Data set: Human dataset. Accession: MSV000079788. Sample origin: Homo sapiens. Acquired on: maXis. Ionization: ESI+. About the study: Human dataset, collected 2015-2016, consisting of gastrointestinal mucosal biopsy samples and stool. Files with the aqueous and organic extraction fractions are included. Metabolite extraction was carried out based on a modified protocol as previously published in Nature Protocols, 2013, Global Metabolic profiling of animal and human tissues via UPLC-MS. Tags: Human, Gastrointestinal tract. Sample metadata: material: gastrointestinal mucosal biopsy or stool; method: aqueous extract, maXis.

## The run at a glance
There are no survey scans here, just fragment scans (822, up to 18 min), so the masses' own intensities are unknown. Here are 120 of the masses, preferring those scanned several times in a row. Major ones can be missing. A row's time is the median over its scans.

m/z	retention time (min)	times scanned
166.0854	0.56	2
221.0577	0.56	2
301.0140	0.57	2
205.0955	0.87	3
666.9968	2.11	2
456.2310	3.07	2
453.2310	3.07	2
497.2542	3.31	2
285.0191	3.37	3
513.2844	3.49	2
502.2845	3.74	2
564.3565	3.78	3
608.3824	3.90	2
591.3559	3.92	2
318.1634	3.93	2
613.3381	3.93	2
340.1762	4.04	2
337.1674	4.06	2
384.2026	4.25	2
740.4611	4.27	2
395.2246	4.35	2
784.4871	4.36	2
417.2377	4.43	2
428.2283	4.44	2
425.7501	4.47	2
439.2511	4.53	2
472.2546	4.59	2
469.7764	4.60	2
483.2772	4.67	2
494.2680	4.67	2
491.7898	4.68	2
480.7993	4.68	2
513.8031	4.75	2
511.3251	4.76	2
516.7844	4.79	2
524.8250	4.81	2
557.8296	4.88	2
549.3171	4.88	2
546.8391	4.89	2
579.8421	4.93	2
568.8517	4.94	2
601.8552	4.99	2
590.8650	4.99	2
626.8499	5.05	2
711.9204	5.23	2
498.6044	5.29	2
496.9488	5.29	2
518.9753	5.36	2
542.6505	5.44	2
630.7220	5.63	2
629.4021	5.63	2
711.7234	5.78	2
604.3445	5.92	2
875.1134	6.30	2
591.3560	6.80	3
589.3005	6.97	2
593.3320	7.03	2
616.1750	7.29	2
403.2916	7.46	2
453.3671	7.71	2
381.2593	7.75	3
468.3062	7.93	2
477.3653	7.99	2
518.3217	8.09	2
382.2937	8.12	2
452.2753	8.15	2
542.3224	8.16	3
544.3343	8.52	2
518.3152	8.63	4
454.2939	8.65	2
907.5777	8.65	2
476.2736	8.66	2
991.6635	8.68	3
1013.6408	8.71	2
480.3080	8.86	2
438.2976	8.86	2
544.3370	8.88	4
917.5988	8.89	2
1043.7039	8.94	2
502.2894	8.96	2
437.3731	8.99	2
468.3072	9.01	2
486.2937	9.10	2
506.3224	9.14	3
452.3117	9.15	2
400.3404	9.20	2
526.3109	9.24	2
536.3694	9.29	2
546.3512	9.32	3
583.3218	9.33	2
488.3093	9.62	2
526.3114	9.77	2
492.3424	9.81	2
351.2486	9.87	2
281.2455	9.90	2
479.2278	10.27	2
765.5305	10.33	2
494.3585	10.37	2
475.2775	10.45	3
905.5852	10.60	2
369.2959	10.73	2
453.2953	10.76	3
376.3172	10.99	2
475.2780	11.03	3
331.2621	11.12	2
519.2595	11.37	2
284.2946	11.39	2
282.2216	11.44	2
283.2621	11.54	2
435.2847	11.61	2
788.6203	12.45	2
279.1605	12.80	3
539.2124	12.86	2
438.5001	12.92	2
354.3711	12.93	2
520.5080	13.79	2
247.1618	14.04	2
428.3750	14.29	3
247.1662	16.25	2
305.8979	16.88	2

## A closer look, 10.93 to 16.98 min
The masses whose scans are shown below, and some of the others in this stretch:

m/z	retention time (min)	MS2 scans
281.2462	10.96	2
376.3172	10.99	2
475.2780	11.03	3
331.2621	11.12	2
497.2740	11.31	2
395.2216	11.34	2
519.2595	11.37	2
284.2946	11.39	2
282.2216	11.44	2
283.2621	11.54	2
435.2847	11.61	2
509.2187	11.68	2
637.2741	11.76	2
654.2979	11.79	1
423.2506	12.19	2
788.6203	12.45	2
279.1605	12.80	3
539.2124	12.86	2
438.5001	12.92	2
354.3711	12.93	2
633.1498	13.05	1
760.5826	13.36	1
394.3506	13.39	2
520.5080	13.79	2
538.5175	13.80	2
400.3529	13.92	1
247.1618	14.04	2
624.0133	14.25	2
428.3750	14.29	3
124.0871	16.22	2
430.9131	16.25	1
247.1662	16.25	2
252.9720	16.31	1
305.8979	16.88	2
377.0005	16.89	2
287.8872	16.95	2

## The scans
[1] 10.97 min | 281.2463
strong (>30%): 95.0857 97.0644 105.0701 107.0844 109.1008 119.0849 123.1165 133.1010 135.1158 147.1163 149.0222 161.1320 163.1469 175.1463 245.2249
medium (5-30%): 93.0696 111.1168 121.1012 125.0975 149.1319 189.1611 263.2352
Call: Ion formula C18H33O2+; adduct and structure open. This scan alone may not settle the call. Estimated probability 0.97.
Peaks:
93.0696 C7H9+
95.0857 C7H11+
97.0644 C6H9O+
105.0701 C8H9+
107.0844 C8H11+
109.1008 C8H13+
111.1168 C8H15+
119.0849 C9H11+
121.1012 C9H13+
123.1165 C9H15+
133.1010 C10H13+
135.1158 C10H15+
147.1163 C11H15+
149.1319 C11H17+
163.1469 C12H19+
245.2249 C18H29+ (loss of 2 H2O)
263.2352 C18H31O+ (loss of H2O)

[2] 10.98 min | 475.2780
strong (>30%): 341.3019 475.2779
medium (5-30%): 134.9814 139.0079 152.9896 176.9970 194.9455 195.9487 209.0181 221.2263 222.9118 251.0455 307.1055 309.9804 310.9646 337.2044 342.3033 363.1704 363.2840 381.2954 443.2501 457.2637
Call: Likely formula C22H45O7P ([M+Na]+, ion C22H45NaO7P+). Estimated probability 0.78.
Structure candidates for C22H45O7P [M+Na]+, most likely first:
CCCCCCCCCCCCCCCCCC(=O)OCC(O)COP(=O)(O)OC: 0.44
(2-methoxy-3-phosphonooxypropyl) octadecanoate, CCCCCCCCCCCCCCCCCC(=O)OCC(COP(=O)(O)O)OC: 0.03
something else: 0.53
Peaks:
134.9814 CH5NaO4P+
209.0181 C4H11NaO6P+
221.2263 C16H29+
341.3019 C21H41O3+
363.2840 C21H40NaO3+
381.2954 C21H42NaO4+ (loss of CH3O3P)
443.2501 C21H41NaO6P+ (loss of CH4O)
457.2637 C22H43NaO6P+ (loss of H2O)
475.2779 C22H45NaO7P+ (precursor)

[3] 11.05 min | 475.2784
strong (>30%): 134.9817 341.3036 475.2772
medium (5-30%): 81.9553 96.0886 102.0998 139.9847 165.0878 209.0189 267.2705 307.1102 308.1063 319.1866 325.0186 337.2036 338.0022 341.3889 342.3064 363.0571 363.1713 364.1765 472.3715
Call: Tentative composition C22H45NaO7P+.

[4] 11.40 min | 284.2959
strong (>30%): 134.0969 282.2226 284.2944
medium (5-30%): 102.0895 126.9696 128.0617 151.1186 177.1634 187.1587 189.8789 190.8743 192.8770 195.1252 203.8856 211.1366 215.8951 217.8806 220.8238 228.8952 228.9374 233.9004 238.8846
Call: Tentative composition C18H38NO+. This scan alone may not settle the call.

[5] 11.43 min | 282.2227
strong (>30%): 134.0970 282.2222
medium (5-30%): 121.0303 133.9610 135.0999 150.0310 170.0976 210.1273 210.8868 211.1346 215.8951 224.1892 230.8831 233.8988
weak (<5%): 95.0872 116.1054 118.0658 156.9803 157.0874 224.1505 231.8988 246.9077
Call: [M+H]+ of C20H27N; best candidate, uncertain: DBDPA, CC(C)(C)c1ccc(Nc2ccc(C(C)(C)C)cc2)cc1. This scan alone may not settle the call. Estimated probability 0.51.
Structure candidates for C20H27N [M+H]+, most likely first:
DBDPA, CC(C)(C)c1ccc(Nc2ccc(C(C)(C)C)cc2)cc1: 0.51
N-phenyl-4-(2,4,4-trimethylpentan-2-yl)aniline, CC(C)(C)CC(C)(C)c1ccc(Nc2ccccc2)cc1: 0.11
something else: 0.38
Peaks:
118.0658 C8H8N+
134.0970 C9H12N+
210.1273 C15H16N+ (loss of C5H12)
282.2222 C20H28N+ (precursor)

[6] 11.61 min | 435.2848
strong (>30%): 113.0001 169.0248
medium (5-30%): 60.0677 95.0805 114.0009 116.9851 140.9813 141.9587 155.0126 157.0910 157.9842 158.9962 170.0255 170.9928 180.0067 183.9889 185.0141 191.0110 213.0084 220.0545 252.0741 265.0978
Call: Tentative composition C22H44O6P+. This scan alone may not settle the call. Estimated probability 0.77.
Peaks:
113.0001 CH6O4P+
169.0248 C4H10O5P+

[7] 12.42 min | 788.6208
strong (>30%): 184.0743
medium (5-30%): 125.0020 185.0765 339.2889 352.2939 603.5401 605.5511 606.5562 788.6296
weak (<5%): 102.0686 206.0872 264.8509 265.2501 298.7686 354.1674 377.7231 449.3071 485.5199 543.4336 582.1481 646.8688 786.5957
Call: Likely formula C44H86NO8P ([M+H]+, ion C44H87NO8P+). This scan alone may not settle the call. Estimated probability 0.74.
Peaks:
265.2501 C18H33O+
339.2889 C21H39O3+
352.2939 C18H43NO3P+
605.5511 C39H73O4+

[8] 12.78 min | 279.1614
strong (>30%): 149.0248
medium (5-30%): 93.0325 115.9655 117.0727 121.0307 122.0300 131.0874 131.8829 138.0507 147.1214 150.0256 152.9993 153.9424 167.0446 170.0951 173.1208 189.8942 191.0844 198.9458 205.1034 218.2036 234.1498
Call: Ranked ion formulas (unconfirmed): C13H27O4S+ 0.17.

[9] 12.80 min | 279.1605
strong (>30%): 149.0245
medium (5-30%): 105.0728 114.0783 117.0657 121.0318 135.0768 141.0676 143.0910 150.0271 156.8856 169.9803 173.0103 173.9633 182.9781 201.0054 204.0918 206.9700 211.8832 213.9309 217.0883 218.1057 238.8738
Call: Tentative composition C16H23O4+.

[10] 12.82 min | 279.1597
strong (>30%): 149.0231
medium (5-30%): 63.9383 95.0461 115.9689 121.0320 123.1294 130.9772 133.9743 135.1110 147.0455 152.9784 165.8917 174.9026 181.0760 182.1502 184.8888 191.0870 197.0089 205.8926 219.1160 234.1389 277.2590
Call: Tentative composition C16H23O4+. This scan alone may not settle the call. Estimated probability 0.83.
Peaks:
149.0231 C8H5O3+

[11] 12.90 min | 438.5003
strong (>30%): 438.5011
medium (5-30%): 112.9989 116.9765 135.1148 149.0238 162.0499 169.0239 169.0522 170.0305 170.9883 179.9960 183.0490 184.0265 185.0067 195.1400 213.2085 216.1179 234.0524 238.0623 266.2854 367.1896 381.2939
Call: Tentative composition C30H64N+. This scan alone may not settle the call. Some main peaks are unassigned, so the spectrum may be mixed.

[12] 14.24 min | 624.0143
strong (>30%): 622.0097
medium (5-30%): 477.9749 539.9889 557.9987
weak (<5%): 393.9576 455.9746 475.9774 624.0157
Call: Likely inorganic or metal-containing ion. Estimated probability 0.80.

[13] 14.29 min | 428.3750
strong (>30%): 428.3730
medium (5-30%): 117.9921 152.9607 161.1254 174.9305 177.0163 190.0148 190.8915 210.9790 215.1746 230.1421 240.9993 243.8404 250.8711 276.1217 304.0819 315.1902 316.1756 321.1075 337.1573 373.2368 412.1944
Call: Tentative composition C25H50NO4+. This scan alone may not settle the call.

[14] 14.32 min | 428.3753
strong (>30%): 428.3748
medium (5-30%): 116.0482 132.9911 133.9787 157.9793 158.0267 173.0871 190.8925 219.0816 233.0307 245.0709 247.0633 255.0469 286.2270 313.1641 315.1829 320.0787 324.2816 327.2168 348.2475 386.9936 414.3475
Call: Tentative composition C25H50NO4+. This scan alone may not settle the call.

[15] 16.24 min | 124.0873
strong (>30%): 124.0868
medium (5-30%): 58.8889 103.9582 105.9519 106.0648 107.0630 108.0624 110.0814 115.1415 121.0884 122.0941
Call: Ion formula C6H10N3+; adduct and structure open. This scan alone may not settle the call.

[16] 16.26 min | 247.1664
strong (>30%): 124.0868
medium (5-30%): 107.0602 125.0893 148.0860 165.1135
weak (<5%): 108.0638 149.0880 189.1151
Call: Tentative composition C12H19N6+. Estimated probability 0.74.
Peaks:
107.0602 C6H7N2+
124.0868 C6H10N3+
148.0860 C8H10N3+ (loss of C4H9N3)
165.1135 C8H13N4+ (loss of C4H6N2)

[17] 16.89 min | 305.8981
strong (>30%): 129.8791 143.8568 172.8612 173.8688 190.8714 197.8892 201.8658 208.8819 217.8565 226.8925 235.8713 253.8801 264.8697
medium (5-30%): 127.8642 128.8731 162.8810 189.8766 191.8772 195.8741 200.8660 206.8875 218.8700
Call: Likely inorganic or metal-containing ion. Estimated probability 0.80.

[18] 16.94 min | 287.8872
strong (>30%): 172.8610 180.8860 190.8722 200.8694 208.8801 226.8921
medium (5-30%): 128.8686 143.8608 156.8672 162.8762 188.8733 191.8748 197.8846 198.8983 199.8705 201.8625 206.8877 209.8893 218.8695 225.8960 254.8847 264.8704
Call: Likely inorganic or metal-containing ion. This scan alone may not settle the call. Estimated probability 0.78.

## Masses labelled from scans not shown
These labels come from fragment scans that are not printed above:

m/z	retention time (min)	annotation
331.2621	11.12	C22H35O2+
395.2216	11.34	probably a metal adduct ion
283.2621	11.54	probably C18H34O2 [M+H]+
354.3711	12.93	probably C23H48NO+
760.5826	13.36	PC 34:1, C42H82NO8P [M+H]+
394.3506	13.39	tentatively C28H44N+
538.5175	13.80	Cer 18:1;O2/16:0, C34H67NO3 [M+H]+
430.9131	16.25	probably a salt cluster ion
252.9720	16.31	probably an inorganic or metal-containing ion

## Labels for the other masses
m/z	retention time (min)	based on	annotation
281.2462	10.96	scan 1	probably C18H33O2+
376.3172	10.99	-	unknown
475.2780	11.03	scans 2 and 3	probably C22H45O7P [M+Na]+
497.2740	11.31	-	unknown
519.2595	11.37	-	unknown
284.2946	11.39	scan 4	tentatively C18H38NO+
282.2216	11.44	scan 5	tentatively DBDPA, C20H27N [M+H]+, usually a lab contaminant
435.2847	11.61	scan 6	tentatively C22H44O6P+
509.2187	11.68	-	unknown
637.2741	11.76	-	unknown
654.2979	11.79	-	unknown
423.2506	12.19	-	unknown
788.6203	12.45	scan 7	probably C44H86NO8P [M+H]+
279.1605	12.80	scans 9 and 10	tentatively C16H23O4+
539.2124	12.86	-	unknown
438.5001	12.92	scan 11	tentatively C30H64N+ (the spectrum may be mixed)
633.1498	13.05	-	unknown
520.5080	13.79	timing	probably [M+H-H2O]+ of the molecule that gives 538.5175 (Cer 18:1;O2/16:0)
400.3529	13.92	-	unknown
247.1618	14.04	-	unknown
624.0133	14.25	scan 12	probably an inorganic or metal-containing ion
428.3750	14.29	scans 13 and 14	tentatively C25H50NO4+
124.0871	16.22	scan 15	probably C6H10N3+
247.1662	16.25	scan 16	tentatively C12H19N6+
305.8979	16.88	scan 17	probably an inorganic or metal-containing ion
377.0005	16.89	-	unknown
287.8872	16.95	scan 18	probably an inorganic or metal-containing ion

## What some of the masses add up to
- At 13.80 min, 2 masses probably come from one molecule, Cer 18:1;O2/16:0 (C34H67NO3): 538.5175 [M+H]+ and 520.5080 [M+H-H2O]+.